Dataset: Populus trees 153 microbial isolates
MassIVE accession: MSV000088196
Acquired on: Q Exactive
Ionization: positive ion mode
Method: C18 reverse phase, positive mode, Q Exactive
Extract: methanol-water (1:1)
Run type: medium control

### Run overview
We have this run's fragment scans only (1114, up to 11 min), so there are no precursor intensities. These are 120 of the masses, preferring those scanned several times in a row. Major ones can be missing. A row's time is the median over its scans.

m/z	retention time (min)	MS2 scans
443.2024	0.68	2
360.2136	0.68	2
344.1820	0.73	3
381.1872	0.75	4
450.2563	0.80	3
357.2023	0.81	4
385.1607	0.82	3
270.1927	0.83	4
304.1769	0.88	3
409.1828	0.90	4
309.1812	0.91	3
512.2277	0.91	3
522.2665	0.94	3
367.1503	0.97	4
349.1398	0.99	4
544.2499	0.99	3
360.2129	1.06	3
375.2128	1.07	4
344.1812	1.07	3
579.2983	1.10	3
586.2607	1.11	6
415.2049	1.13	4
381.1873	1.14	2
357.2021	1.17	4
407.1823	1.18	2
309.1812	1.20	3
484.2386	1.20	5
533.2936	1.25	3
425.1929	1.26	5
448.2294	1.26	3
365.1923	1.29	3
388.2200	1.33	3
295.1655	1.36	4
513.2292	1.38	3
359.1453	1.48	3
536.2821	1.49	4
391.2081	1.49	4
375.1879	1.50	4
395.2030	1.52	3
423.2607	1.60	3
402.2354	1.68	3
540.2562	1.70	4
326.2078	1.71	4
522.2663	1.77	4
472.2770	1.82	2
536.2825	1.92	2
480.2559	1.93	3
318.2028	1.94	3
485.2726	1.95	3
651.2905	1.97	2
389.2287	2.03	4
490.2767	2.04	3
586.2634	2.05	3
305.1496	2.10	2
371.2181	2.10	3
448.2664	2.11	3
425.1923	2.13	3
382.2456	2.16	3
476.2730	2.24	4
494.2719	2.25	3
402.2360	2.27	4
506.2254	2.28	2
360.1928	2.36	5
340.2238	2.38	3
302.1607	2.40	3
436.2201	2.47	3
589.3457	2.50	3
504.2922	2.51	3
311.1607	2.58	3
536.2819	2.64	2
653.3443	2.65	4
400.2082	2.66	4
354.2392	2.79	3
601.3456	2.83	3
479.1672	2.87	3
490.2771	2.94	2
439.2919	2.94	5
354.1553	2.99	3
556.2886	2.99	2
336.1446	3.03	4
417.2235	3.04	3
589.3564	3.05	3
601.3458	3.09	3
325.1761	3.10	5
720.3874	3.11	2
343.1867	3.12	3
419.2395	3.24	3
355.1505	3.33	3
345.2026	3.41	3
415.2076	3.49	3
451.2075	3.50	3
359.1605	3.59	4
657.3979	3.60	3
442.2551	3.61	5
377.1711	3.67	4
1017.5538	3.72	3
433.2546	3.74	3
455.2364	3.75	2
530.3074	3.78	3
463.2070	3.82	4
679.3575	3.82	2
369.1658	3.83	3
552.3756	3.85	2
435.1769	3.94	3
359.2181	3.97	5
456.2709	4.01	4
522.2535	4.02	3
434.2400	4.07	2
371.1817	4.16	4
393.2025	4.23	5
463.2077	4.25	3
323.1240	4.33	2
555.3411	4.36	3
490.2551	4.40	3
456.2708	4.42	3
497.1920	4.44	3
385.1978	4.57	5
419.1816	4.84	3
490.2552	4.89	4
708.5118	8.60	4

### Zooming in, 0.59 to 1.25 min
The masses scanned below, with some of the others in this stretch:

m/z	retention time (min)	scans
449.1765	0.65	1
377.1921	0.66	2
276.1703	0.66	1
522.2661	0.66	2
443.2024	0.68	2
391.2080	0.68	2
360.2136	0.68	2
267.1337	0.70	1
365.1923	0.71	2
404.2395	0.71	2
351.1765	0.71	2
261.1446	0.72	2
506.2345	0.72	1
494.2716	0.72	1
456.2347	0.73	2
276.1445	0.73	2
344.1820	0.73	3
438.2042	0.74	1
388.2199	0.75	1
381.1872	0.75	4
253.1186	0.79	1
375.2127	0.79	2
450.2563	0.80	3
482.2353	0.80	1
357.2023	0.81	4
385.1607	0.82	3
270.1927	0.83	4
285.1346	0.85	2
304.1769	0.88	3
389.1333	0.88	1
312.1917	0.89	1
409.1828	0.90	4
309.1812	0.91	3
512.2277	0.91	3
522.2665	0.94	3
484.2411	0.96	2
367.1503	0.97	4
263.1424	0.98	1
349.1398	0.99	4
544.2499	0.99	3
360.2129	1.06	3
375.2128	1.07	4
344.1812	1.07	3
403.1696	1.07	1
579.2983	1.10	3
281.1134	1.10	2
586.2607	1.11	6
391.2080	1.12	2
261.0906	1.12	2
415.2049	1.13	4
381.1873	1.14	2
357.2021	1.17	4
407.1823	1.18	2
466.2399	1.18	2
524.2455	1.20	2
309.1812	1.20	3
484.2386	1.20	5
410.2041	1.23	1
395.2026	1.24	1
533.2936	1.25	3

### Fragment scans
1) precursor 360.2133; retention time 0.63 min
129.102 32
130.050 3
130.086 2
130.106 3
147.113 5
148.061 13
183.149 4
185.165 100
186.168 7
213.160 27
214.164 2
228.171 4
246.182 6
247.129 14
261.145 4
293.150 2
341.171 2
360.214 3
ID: Ion C16H30N3O6+, likely [M+H]+ of C16H29N3O6; structure open. Likely class: Polypeptides.
Structure candidates for C16H29N3O6 [M+H]+, most likely first:
Leu-Val-Glu, CC(C)CC(N)C(=O)NC(C(=O)NC(CCC(=O)O)C(=O)O)C(C)C, p=0.07
Ile-Val-Glu, CCC(C)C(N)C(=O)NC(C(=O)NC(CCC(=O)O)C(=O)O)C(C)C, p=0.05
other, p=0.88
Annotated peaks:
147.113 C6H15N2O2+
148.061 C5H10NO4+
185.165 C10H21N2O+
213.160 C11H21N2O2+
246.182 C11H24N3O3+
247.129 C10H19N2O5+
261.145 C11H21N2O5+
360.214 C16H30N3O6+ precursor

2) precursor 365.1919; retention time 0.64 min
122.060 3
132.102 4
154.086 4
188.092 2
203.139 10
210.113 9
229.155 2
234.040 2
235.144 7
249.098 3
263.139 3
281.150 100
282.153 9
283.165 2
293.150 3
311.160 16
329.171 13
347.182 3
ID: Ion C15H29N2O8+, likely [M+H]+ of C15H28N2O8; structure open.
Annotated peaks:
132.102 C6H14NO2+
203.139 C9H19N2O3+
235.144 C13H19N2O2+
281.150 C14H21N2O4+
311.160 C15H23N2O5+
329.171 C15H25N2O6+

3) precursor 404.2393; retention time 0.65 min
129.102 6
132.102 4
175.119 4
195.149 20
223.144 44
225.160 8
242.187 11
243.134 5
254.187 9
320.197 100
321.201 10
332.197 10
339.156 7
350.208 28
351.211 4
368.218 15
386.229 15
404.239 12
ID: Ion C18H34N3O7+, likely [M+H]+ of C18H33N3O7; structure open.
Annotated peaks:
132.102 C6H14NO2+
195.149 C11H19N2O+
223.144 C12H19N2O2+
225.160 C12H21N2O2+
242.187 C12H24N3O2+
243.134 C11H19N2O4+
254.187 C13H24N3O2+
320.197 C17H26N3O3+
332.197 C18H26N3O3+
350.208 C18H28N3O4+
368.218 C18H30N3O5+
386.229 C18H32N3O6+
404.239 C18H34N3O7+ precursor

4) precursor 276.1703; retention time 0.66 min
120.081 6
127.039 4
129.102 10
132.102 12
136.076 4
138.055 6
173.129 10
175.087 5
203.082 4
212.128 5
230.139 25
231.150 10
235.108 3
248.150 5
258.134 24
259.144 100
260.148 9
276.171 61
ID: Tentative composition C15H22N3O2+. This scan alone may not settle the call.
Structure candidates for C15H21N3O2 [M+H]+, most likely first:
3-(4-aminobutyl)-6-benzylpiperazine-2,5-dione, NCCCCC1NC(=O)C(Cc2ccccc2)NC1=O, p=0.32
other, p=0.68
Annotated peaks:
132.102 C6H14NO2+
138.055 C7H8NO2+
173.129 C8H17N2O2+
175.087 C10H11N2O+
231.150 C14H19N2O+
259.144 C15H19N2O2+
276.171 C15H22N3O2+ precursor

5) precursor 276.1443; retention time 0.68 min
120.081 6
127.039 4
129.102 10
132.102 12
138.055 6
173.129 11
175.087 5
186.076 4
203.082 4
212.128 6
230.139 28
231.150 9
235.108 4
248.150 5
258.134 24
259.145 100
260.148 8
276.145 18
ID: Tentative composition C12H22NO6+. This scan alone may not settle the call.

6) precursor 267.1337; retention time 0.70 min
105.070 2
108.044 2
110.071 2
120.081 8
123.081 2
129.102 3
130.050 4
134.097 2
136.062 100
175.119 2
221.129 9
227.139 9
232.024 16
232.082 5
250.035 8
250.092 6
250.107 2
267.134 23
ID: The ion is C13H19N2O4+. This scan alone may not settle the call.

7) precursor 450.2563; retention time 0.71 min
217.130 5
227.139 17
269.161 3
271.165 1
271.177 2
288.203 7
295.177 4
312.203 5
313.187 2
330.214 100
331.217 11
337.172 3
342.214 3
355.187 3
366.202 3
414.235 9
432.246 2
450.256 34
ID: No confident match or formula.

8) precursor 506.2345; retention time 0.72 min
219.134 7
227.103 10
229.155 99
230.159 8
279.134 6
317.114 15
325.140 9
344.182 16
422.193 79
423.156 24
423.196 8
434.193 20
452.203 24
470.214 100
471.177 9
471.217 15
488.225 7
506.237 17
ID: Ion C21H36N3O11+, likely [M+H]+ of C21H35N3O11; structure open.
Annotated peaks:
219.134 C9H19N2O4+
227.103 C10H15N2O4+
229.155 C11H21N2O3+
279.134 C14H19N2O4+
325.140 C15H21N2O6+
344.182 C15H26N3O6+
422.193 C20H28N3O7+
434.193 C21H28N3O7+
452.203 C21H30N3O8+
470.214 C21H32N3O9+
488.225 C21H34N3O10+
506.237 C21H36N3O11+ precursor

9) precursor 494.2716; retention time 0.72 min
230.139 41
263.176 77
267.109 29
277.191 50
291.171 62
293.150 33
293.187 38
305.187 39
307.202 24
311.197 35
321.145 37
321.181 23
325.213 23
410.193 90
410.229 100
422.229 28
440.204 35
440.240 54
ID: Mass differences fit 3 H2O to 440.240.

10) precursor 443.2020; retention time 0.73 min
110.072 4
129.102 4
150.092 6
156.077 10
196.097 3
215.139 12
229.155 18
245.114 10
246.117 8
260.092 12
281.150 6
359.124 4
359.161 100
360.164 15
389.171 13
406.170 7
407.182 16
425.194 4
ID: Tentative composition C20H31N2O9+.
Annotated peaks:
150.092 C9H12NO+
215.139 C10H19N2O3+
229.155 C11H21N2O3+
245.114 C10H17N2O5+
281.150 C14H21N2O4+
359.124 C18H19N2O6+
359.161 C19H23N2O5+
389.171 C20H25N2O6+
407.182 C20H27N2O7+

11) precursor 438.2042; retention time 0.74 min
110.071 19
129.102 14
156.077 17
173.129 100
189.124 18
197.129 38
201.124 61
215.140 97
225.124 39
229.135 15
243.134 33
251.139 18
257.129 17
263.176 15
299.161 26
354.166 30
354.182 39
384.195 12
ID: By mass alone: 173.129 C8H17N2O2+, 156.077 C6H10N3O2+, 110.071 C5H8N3+. Commonly read as 110.071 (histidine immonium), though other structures fit.

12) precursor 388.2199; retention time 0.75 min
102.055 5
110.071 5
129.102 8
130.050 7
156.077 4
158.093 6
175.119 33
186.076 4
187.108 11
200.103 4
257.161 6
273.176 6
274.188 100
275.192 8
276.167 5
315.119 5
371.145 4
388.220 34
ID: Ion C16H30N5O6+, likely [M+H]+ of C16H29N5O6; structure open. This scan alone may not settle the call.
Annotated peaks:
102.055 C4H8NO2+
110.071 C5H8N3+
130.050 C5H8NO3+
156.077 C6H10N3O2+
158.093 C6H12N3O2+
175.119 C6H15N4O2+
187.108 C8H15N2O3+
257.161 C11H21N4O3+
274.188 C11H24N5O3+
276.167 C10H22N5O4+
388.220 C16H30N5O6+ precursor

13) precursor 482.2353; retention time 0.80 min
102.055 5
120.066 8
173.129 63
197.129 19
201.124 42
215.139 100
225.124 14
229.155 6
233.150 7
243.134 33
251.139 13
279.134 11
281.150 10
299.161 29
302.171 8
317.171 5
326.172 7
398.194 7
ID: Tentative composition C19H36N3O11+.
Annotated peaks:
102.055 C4H8NO2+
173.129 C8H17N2O2+
197.129 C10H17N2O2+
201.124 C9H17N2O3+
215.139 C10H19N2O3+
225.124 C11H17N2O3+
229.155 C11H21N2O3+
233.150 C10H21N2O4+
243.134 C11H19N2O4+
251.139 C13H19N2O3+
299.161 C14H23N2O5+
302.171 C13H24N3O5+
317.171 C14H25N2O6+
398.194 C18H28N3O7+

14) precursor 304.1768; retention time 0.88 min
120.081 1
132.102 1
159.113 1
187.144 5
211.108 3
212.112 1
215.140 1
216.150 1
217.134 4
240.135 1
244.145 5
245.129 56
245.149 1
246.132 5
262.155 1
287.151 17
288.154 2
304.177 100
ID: [M+H]+ of C15H21N5O2; a weak lead is N=C(N)NCCCC1NC(=O)C(Cc2ccccc2)NC1=O or something close to it. Likely class: Carboxylic acids and derivatives.
Annotated peaks:
187.144 C9H19N2O2+
217.134 C13H17N2O+
244.145 C14H18N3O+
245.129 C14H17N2O2+
287.151 C15H19N4O2+
304.177 C15H22N5O2+ precursor

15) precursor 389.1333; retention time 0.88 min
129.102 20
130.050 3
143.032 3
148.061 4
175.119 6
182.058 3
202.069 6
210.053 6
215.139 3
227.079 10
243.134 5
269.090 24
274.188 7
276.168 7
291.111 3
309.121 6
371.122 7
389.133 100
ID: Ion C17H22N2NaO7+, likely [M+Na]+ of C17H22N2O7; structure open.
Structure candidates for C17H22N2O7 [M+Na]+, most likely first:
O=CC(NC(Cc1c[nH]c2ccccc12)C(=O)O)C(O)C(O)C(O)CO (in silico), p=0.07
O=C(O)C(CC1=C2C=CC=CC2N=C1)NCC1(O)OCC(O)C(O)C1O, p=0.06
other, p=0.87
Annotated peaks:
130.050 C5H8NO3+
143.032 C4H8NaO4+
148.061 C5H10NO4+
182.058 C10H9NNaO+
202.069 C6H13NNaO5+
210.053 C11H9NNaO2+
215.139 C10H19N2O3+
227.079 C11H12N2NaO2+
243.134 C11H19N2O4+
269.090 C13H14N2NaO3+
309.121 C16H18N2NaO3+
371.122 C17H20N2NaO6+
389.133 C17H22N2NaO7+ precursor

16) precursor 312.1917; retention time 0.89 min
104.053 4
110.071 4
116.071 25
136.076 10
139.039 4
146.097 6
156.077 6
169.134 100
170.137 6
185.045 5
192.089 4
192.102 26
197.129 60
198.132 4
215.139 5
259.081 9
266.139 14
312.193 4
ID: [M+H]+ of C15H25N3O4; a weak lead is Pro-Val-Pro, CC(C)C(NC(=O)C1CCCN1)C(=O)N1CCCC1C(=O)O or something close to it. Likely class: Carboxylic acids and derivatives.
Structure candidates for C15H25N3O4 [M+H]+, most likely first:
Pro-Val-Pro, CC(C)C(NC(=O)C1CCCN1)C(=O)N1CCCC1C(=O)O, p=0.40
Val-pro-pro, CC(C)C(N)C(=O)N1CCCC1C(=O)N1CCCC1C(=O)O, p=0.11
other, p=0.49
Annotated peaks:
110.071 C5H8N3+
116.071 C5H10NO2+
136.076 C8H10NO+
139.039 C7H7O3+
146.097 C10H12N+
156.077 C6H10N3O2+
169.134 C9H17N2O+
192.102 C11H14NO2+
197.129 C10H17N2O2+
215.139 C10H19N2O3+
266.139 C14H20NO4+
312.193 C15H26N3O4+ precursor

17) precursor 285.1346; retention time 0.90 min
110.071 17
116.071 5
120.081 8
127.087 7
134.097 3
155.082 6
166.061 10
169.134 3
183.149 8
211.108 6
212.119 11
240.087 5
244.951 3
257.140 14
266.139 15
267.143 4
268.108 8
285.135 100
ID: Tentative composition C15H17N4O2+.
Structure candidates for C15H16N4O2 [M+H]+, most likely first:
CYCLO(-HIS-PHE), O=C1NC(Cc2cnc[nH]2)C(=O)NC1Cc1ccccc1, p=0.34
other, p=0.66
Annotated peaks:
110.071 C5H8N3+
116.071 C5H10NO2+
127.087 C6H11N2O+
134.097 C9H12N+
155.082 C7H11N2O2+
166.061 C7H8N3O2+
212.119 C13H14N3+
257.140 C14H17N4O+
268.108 C15H14N3O2+
285.135 C15H17N4O2+ precursor

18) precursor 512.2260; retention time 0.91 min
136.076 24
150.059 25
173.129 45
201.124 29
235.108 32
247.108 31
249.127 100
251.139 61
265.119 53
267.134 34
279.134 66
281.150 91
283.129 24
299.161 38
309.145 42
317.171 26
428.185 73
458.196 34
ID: Mass differences fit 3 H2O to 458.196. By mass alone: 173.129 C8H17N2O2+, 136.076 C8H10NO+. Commonly read as 136.076 (tyrosine immonium), though other structures fit.

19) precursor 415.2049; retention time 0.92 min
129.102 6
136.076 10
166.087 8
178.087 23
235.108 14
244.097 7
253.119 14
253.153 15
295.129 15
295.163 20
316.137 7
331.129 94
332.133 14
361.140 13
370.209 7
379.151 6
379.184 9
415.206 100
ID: Tentative composition C17H32N2NaO8+. This scan alone may not settle the call.

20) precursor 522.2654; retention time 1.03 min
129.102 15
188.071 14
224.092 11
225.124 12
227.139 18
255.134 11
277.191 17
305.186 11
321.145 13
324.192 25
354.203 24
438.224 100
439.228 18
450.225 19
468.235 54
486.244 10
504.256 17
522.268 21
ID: Mass differences fit H2O to 504.256, 2 H2O to 486.244, 3 H2O to 468.235.

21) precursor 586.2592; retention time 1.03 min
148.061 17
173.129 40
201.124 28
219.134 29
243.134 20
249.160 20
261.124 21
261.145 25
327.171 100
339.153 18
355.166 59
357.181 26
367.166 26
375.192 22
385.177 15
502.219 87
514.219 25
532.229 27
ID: Mass differences fit 3 H2O to 532.229. By mass alone: 173.129 C8H17N2O2+, 148.061 C5H10NO4+.

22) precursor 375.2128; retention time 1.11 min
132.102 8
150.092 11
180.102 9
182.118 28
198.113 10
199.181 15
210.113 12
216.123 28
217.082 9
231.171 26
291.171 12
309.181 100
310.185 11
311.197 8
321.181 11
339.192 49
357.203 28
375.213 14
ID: Ion C17H31N2O7+, likely [M+H]+ of C17H30N2O7; structure open.
Annotated peaks:
132.102 C6H14NO2+
150.092 C9H12NO+
180.102 C10H14NO2+
182.118 C10H16NO2+
198.113 C10H16NO3+
199.181 C11H23N2O+
210.113 C11H16NO3+
216.123 C10H18NO4+
217.082 C8H13N2O5+
231.171 C11H23N2O3+
291.171 C16H23N2O3+
309.181 C16H25N2O4+
311.197 C16H27N2O4+
321.181 C17H25N2O4+
339.192 C17H27N2O5+
357.203 C17H29N2O6+
375.213 C17H31N2O7+ precursor

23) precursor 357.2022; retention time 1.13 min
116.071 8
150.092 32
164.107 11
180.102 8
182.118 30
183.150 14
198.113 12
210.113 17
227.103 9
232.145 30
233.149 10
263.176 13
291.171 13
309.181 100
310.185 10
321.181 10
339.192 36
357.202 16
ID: The ion is C17H29N2O6+. Likely class: Carboxylic acids and derivatives.
Annotated peaks:
116.071 C5H10NO2+
150.092 C9H12NO+
164.107 C10H14NO+
180.102 C10H14NO2+
182.118 C10H16NO2+
183.150 C10H19N2O+
198.113 C10H16NO3+
210.113 C11H16NO3+
227.103 C10H15N2O4+
263.176 C15H23N2O2+
291.171 C16H23N2O3+
309.181 C16H25N2O4+
321.181 C17H25N2O4+
339.192 C17H27N2O5+
357.202 C17H29N2O6+ precursor

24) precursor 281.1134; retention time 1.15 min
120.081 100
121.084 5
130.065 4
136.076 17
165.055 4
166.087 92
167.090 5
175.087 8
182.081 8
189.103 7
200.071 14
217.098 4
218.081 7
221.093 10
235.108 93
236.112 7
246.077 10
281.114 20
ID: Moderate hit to Asp-Phe, NC(CC(=O)O)C(O)=NC(Cc1ccccc1)C(=O)O; C13H16N2O5 as [M+H]+. The formula is firmer than the structure.
Annotated peaks:
130.065 C9H8N+
166.087 C9H12NO2+
175.087 C10H11N2O+
189.103 C11H13N2O+
200.071 C12H10NO2+
217.098 C12H13N2O2+
218.081 C12H12NO3+
221.093 C11H13N2O3+
235.108 C12H15N2O3+
246.077 C13H12NO4+
281.114 C13H17N2O5+ precursor

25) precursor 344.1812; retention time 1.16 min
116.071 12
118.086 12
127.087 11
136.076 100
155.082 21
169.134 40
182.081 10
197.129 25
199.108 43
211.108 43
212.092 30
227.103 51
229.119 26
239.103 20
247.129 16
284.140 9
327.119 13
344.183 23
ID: Ion C15H26N3O6+, likely [M+H]+ of C15H25N3O6; structure open.
Annotated peaks:
116.071 C5H10NO2+
118.086 C5H12NO2+
127.087 C6H11N2O+
136.076 C8H10NO+
155.082 C7H11N2O2+
169.134 C9H17N2O+
182.081 C9H12NO3+
197.129 C10H17N2O2+
199.108 C9H15N2O3+
211.108 C10H15N2O3+
212.092 C10H14NO4+
227.103 C10H15N2O4+
229.119 C10H17N2O4+
239.103 C11H15N2O4+
247.129 C10H19N2O5+
344.183 C15H26N3O6+ precursor

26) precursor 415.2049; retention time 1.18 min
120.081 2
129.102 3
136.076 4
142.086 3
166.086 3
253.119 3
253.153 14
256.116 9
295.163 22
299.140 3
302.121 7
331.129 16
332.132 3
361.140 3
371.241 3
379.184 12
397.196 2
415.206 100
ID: Ion C17H32N2NaO8+, likely [M+Na]+ of C17H32N2O8; structure open. Likely class: Carboxylic acids and derivatives.
Annotated peaks:
136.076 C8H10NO+
142.086 C7H12NO2+
166.086 C9H12NO2+
253.153 C11H22N2NaO3+
256.116 C10H19NNaO5+
295.163 C13H24N2NaO4+
302.121 C11H21NNaO7+
397.196 C17H30N2NaO7+
415.206 C17H32N2NaO8+ precursor

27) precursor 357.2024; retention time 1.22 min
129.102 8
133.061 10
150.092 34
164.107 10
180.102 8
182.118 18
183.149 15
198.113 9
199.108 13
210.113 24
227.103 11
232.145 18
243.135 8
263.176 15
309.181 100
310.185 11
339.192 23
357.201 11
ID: The ion is C17H29N2O6+. Likely class: Carboxylic acids and derivatives.
Annotated peaks:
133.061 C4H9N2O3+
150.092 C9H12NO+
164.107 C10H14NO+
180.102 C10H14NO2+
182.118 C10H16NO2+
183.149 C10H19N2O+
198.113 C10H16NO3+
199.108 C9H15N2O3+
210.113 C11H16NO3+
227.103 C10H15N2O4+
243.135 C11H19N2O4+
263.176 C15H23N2O2+
309.181 C16H25N2O4+
339.192 C17H27N2O5+
357.201 C17H29N2O6+ precursor

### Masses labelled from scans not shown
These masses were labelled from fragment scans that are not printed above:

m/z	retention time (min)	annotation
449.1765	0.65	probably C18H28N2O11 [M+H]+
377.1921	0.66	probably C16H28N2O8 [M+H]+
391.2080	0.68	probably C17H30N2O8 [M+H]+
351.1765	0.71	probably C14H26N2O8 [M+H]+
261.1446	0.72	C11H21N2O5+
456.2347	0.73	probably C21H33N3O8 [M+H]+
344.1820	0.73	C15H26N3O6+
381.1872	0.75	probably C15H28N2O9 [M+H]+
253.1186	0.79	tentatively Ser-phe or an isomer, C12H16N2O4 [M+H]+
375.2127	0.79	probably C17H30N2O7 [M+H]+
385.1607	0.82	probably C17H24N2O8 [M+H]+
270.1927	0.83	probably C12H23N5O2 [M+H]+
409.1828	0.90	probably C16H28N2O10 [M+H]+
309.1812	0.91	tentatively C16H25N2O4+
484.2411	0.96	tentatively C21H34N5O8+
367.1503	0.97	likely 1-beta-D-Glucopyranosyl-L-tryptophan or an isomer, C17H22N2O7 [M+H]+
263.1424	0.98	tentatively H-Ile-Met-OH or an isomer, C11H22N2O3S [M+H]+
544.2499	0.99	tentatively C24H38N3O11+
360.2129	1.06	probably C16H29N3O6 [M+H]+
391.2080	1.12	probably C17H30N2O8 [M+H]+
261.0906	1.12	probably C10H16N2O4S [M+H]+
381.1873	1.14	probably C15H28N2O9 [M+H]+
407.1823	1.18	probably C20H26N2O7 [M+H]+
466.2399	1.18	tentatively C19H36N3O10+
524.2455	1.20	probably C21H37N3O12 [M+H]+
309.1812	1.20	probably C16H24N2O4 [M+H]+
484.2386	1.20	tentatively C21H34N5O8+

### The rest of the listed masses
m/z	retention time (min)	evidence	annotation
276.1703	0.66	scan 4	tentatively C15H22N3O2+
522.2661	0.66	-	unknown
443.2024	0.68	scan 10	tentatively C20H31N2O9+
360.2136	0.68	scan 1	probably C16H29N3O6 [M+H]+
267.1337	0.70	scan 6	probably C13H19N2O4+
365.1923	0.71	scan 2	probably C15H28N2O8 [M+H]+
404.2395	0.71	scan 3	probably C18H33N3O7 [M+H]+
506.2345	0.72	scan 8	probably C21H35N3O11 [M+H]+
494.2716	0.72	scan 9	unknown
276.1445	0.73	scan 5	tentatively C12H22NO6+
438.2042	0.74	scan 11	unknown
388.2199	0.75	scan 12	probably C16H29N5O6 [M+H]+
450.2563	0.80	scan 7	unknown
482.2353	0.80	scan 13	tentatively C19H36N3O11+
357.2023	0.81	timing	probably [M+H-H2O]+ of the molecule that gives 375.2127 (C17H30N2O7)
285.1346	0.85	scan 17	tentatively C15H17N4O2+
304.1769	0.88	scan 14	tentatively N=C(N)NCCCC1NC(=O)C(Cc2ccccc2)NC1=O or an isomer, C15H21N5O2 [M+H]+
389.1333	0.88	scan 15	probably C17H22N2O7 [M+Na]+
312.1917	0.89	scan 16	tentatively Pro-Val-Pro or an isomer, C15H25N3O4 [M+H]+
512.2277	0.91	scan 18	unknown
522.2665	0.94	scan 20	unknown
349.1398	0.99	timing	probably [M+H-H2O]+ of the molecule that gives 367.1503 (likely 1-beta-D-Glucopyranosyl-L-tryptophan or an isomer)
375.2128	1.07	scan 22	probably C17H30N2O7 [M+H]+
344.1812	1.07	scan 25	probably C15H25N3O6 [M+H]+
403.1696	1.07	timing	probably [M+Na]+ of the molecule that gives 381.1873 (C15H28N2O9)
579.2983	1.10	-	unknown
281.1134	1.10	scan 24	tentatively Asp-Phe or an isomer, C13H16N2O5 [M+H]+
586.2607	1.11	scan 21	unknown
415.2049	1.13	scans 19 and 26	probably C17H32N2O8 [M+Na]+
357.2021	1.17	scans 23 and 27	C17H29N2O6+
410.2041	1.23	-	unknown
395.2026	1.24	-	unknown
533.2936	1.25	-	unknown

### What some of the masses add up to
- At 0.79 min, 2 masses probably come from one molecule, C17H30N2O7: 375.2127 [M+H]+ and 357.2023 [M+H-H2O]+.
- At 0.97 min, 2 masses probably come from one molecule, likely 1-beta-D-Glucopyranosyl-L-tryptophan or an isomer (C17H22N2O7): 367.1503 [M+H]+ and 349.1398 [M+H-H2O]+.
- At 1.14 min, 2 masses probably come from one molecule, C15H28N2O9: 381.1873 [M+H]+ and 403.1696 [M+Na]+.